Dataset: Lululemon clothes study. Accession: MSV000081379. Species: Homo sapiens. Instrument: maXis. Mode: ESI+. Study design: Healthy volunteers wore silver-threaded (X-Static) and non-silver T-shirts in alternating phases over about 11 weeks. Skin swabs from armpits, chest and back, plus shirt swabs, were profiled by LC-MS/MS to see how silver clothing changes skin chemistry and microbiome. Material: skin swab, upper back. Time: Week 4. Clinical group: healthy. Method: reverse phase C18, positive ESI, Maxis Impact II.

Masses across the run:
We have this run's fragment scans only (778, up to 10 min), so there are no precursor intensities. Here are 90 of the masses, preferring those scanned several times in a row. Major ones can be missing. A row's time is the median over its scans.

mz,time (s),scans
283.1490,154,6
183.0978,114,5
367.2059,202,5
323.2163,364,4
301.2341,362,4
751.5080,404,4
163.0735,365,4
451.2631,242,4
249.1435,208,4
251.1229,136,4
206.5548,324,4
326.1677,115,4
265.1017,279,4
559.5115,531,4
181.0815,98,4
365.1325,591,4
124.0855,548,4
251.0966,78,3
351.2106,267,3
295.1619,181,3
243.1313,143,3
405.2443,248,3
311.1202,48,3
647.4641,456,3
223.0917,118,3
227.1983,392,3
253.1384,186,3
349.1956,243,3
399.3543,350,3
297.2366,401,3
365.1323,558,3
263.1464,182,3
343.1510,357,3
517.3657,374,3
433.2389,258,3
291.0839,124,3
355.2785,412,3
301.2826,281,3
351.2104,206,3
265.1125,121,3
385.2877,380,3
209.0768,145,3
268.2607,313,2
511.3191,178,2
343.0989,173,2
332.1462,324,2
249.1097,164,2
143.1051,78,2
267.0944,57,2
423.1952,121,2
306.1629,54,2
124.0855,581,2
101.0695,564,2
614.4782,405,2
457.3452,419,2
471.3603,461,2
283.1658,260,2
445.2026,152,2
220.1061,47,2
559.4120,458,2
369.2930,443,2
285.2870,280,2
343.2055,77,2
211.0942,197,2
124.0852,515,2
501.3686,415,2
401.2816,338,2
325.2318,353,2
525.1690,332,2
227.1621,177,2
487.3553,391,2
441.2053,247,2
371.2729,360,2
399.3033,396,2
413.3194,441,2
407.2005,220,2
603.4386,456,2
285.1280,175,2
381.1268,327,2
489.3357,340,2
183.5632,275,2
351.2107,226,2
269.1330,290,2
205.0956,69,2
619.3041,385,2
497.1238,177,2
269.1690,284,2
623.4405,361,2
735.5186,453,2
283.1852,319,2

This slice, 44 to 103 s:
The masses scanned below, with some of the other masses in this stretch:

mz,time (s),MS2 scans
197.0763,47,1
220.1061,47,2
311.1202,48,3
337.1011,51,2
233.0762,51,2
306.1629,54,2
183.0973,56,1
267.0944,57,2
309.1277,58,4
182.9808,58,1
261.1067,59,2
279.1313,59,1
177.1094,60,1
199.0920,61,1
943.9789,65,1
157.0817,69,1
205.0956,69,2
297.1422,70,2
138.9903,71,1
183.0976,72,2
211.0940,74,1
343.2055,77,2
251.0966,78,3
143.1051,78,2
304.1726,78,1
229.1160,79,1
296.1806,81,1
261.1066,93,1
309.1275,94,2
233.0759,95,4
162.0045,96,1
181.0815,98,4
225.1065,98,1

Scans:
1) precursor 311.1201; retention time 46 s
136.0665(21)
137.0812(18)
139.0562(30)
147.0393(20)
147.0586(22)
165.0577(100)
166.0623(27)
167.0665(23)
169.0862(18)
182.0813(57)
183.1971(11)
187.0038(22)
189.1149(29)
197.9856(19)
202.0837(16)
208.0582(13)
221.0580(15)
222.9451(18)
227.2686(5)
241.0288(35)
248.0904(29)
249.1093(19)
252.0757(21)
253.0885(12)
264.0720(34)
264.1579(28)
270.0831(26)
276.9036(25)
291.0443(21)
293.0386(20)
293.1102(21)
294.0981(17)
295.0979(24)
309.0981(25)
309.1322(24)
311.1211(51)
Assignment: [M+H]+ of C14H18N2O6; a weak lead is Glutamyltyrosine, NC(CCC(=O)NC(Cc1ccc(O)cc1)C(=O)O)C(=O)O or something close to it. A better scan would help confirm this.
Peaks:
137.0812 C5H13O4+
139.0562 C11H7+
147.0393 C4H7N2O4+
167.0665 C4H11N2O5+
169.0862 C9H13O3+
182.0813 C9H12NO3+
208.0582 C10H10NO4+
221.0580 C10H9N2O4+ (C4H10O2 lost)
248.0904 C13H14NO4+ (CH5NO2 lost)
293.1102 C14H17N2O5+ (H2O lost)
294.0981 C14H16NO6+ (NH3 lost)
311.1211 C14H19N2O6+ precursor
Candidates for C14H18N2O6 [M+H]+, with the chance of each:
Glutamyltyrosine, NC(CCC(=O)NC(Cc1ccc(O)cc1)C(=O)O)C(=O)O 31%
alpha-Glutamyl-Tyrosine, NC(CCC(=O)O)C(=O)NC(Cc1ccc(O)cc1)C(=O)O 6%
other 63%

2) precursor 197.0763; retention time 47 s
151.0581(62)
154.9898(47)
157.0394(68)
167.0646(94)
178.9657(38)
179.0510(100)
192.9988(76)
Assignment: Best ion formula, uncertain: C8H14NaO4+. A better scan would help confirm this.

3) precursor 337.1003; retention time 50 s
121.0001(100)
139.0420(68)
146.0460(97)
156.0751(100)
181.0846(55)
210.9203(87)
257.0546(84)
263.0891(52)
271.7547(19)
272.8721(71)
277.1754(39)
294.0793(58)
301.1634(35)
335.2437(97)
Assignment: Best ion formula, uncertain: C18H18NaO5+. This ion alone may not settle the call.

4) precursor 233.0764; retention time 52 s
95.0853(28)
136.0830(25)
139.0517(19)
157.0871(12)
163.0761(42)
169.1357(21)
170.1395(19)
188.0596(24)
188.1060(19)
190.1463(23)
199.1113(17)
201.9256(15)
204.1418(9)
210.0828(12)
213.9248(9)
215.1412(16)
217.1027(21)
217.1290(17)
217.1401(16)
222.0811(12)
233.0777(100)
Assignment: Best ion formula, uncertain: C11H14NaO4+. This ion alone may not settle the call.

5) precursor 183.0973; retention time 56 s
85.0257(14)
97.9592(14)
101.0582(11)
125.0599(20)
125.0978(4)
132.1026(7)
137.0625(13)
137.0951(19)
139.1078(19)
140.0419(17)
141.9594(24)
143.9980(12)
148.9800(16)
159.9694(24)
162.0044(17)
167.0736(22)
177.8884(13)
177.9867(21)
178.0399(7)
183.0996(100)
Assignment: Neutral losses: CO2 to 139.1078. No confident formula. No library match.

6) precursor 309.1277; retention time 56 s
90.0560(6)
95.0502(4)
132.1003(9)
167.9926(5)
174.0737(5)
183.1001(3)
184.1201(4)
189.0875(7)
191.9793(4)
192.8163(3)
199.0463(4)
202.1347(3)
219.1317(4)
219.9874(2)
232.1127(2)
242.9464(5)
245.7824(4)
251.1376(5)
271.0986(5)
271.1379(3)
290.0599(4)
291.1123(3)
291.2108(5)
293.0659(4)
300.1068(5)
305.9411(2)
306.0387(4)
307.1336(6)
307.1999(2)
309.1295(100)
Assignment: Best ion formula, uncertain: C14H22NaO6+. This ion alone may not settle the call.

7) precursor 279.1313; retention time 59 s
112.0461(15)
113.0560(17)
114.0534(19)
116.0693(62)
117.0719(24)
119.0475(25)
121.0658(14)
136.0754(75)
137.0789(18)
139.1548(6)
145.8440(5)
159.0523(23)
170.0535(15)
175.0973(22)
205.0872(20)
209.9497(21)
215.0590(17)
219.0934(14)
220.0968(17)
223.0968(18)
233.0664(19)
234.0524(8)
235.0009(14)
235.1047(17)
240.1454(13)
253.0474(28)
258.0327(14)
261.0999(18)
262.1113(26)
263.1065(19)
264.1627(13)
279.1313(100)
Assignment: [M+H]+ of C14H18N2O4; a weak lead is tyrosyl-proline, NC(Cc1ccc(O)cc1)C(=O)N1CCCC1C(=O)O or something close to it. A better scan would help confirm this.
Peaks:
114.0534 C5H8NO2+
116.0693 C5H10NO2+
119.0475 C8H7O+
121.0658 C8H9O+
136.0754 C8H10NO+
175.0973 C8H15O4+
205.0872 C12H13O3+ (C2H6N2O lost)
220.0968 C12H14NO3+ (C2H5NO lost)
223.0968 C12H15O4+ (C2H4N2 lost)
279.1313 C14H19N2O4+ precursor
Candidates for C14H18N2O4 [M+H]+, with the chance of each:
tyrosyl-proline, NC(Cc1ccc(O)cc1)C(=O)N1CCCC1C(=O)O 27%
other 73%

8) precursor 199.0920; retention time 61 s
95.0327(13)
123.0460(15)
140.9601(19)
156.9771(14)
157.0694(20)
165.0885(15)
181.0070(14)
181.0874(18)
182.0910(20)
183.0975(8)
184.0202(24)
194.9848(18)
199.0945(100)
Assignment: Best ion formula, uncertain: C8H16NaO4+. This ion alone may not settle the call.

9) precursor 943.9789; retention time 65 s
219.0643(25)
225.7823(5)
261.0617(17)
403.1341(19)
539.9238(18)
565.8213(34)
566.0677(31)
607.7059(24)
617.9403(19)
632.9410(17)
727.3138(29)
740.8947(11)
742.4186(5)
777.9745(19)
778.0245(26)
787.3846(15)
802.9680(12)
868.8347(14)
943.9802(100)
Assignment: Neutral losses: C2H8NO4P to 802.9680, C8H13NO5 to 740.8947. No confident formula. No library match.

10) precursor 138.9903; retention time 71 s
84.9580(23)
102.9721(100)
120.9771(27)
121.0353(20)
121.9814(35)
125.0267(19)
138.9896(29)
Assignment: Reads as inorganic or metal-containing ion. A better scan would help confirm this.

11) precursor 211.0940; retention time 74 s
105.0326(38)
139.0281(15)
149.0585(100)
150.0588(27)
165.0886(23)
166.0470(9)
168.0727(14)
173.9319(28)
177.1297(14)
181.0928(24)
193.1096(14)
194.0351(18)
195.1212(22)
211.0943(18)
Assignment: The ion is C11H15O4+. A better scan would help confirm this.

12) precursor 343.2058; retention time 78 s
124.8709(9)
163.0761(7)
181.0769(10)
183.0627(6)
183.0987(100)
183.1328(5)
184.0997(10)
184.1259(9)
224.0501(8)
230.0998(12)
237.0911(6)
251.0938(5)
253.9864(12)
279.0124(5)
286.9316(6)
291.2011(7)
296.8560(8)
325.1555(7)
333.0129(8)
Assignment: The ion is C16H32NaO6+. A better scan would help confirm this.
Peaks:
163.0761 C10H11O2+
183.0627 C7H12NaO4+
183.0987 C8H16NaO3+

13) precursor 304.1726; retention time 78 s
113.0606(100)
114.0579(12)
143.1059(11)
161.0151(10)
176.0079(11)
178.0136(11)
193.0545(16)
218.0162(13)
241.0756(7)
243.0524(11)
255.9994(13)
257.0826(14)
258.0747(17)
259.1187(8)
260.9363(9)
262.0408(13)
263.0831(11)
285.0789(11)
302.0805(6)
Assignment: Best ion formula, uncertain: C14H26NO6+. A better scan would help confirm this. Much of the strong signal is not assigned to this ion.

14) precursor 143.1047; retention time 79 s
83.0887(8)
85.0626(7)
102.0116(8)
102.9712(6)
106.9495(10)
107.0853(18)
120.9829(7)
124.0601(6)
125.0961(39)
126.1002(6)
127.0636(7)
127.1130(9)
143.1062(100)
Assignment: Best ion formula, uncertain: C8H15O2+. A better scan would help confirm this.

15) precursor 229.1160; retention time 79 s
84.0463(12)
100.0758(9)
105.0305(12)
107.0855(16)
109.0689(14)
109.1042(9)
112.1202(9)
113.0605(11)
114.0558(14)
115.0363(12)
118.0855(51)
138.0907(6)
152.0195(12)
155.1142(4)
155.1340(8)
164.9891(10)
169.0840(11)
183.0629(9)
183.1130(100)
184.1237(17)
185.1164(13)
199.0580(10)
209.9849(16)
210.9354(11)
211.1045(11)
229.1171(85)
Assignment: [M+H]+ of C10H16N2O4; a weak lead is Pyroglutamylvaline, CC(C)C(NC(=O)C1CCC(=O)N1)C(=O)O or something close to it. Likely class: Carboxylic acids and derivatives. A better scan would help confirm this.
Peaks:
84.0463 C4H6NO+
100.0758 C5H10NO+
105.0305 C2H5N2O3+
107.0855 C8H11+
113.0605 C6H9O2+
114.0558 C5H8NO2+
118.0855 C5H12NO2+
138.0907 C8H12NO+ (C2H5NO3 lost)
169.0840 C9H13O3+ (CH4N2O lost)
183.1130 C9H15N2O2+ (CH2O2 lost)
229.1171 C10H17N2O4+ precursor
Candidates for C10H16N2O4 [M+H]+, with the chance of each:
Pyroglutamylvaline, CC(C)C(NC(=O)C1CCC(=O)N1)C(=O)O 47%
other 53%

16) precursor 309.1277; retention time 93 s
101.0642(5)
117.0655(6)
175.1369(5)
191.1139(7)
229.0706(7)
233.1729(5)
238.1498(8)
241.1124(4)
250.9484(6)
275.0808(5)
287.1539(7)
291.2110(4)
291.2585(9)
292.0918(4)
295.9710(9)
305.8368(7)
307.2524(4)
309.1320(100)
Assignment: Best ion formula, uncertain: C14H22NaO6+. This ion alone may not settle the call.

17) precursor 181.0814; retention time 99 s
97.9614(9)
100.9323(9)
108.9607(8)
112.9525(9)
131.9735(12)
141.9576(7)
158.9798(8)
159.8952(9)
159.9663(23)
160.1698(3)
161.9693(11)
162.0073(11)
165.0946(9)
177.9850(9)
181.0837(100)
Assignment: Reads as inorganic or metal-containing ion. A better scan would help confirm this.

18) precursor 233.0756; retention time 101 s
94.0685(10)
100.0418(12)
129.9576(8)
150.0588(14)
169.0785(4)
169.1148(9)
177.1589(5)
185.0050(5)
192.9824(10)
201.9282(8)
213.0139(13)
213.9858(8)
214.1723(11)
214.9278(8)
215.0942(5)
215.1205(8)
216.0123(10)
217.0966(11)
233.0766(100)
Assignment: Best ion formula, uncertain: C11H14NaO4+. This ion alone may not settle the call.

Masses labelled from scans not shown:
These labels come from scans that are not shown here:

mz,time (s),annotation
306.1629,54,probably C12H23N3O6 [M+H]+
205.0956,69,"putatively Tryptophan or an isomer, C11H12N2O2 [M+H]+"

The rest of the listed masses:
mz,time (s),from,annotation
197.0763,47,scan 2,tentatively C8H14NaO4+
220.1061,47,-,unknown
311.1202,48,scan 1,"tentatively Glutamyltyrosine or an isomer, C14H18N2O6 [M+H]+"
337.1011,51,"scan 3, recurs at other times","tentatively C18H18NaO5+ (perhaps background, or a peak's tail)"
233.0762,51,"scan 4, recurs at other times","tentatively C11H14NaO4+ (perhaps background, or a peak's tail)"
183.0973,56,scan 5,unknown
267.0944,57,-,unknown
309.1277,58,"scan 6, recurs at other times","tentatively C14H22NaO6+ (perhaps background, or a peak's tail)"
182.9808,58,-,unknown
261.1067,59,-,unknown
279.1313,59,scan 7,"tentatively tyrosyl-proline or an isomer, C14H18N2O4 [M+H]+"
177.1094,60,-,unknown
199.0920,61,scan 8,tentatively C8H16NaO4+
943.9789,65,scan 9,unknown
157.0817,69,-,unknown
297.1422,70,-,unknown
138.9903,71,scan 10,probably an inorganic or metal-containing ion
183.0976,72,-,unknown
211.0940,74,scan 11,probably C11H15O4+
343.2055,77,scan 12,probably C16H32NaO6+
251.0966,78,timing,probably [M+Na]+ of the molecule that gives 229.1160 (tentatively Pyroglutamylvaline or an isomer)
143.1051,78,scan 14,tentatively C8H15O2+
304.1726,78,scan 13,tentatively C14H26NO6+ (the spectrum may be mixed)
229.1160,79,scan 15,"tentatively Pyroglutamylvaline or an isomer, C10H16N2O4 [M+H]+"
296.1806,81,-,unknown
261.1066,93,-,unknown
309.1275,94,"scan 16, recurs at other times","tentatively C14H22NaO6+ (perhaps background, or a peak's tail)"
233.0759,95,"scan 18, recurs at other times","tentatively C11H14NaO4+ (perhaps background, or a peak's tail)"
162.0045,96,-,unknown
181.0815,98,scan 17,probably an inorganic or metal-containing ion
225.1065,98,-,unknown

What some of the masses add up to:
- At 79 s, 2 masses probably come from one molecule, tentatively Pyroglutamylvaline or an isomer (C10H16N2O4): 229.1160 [M+H]+ and 251.0966 [M+Na]+.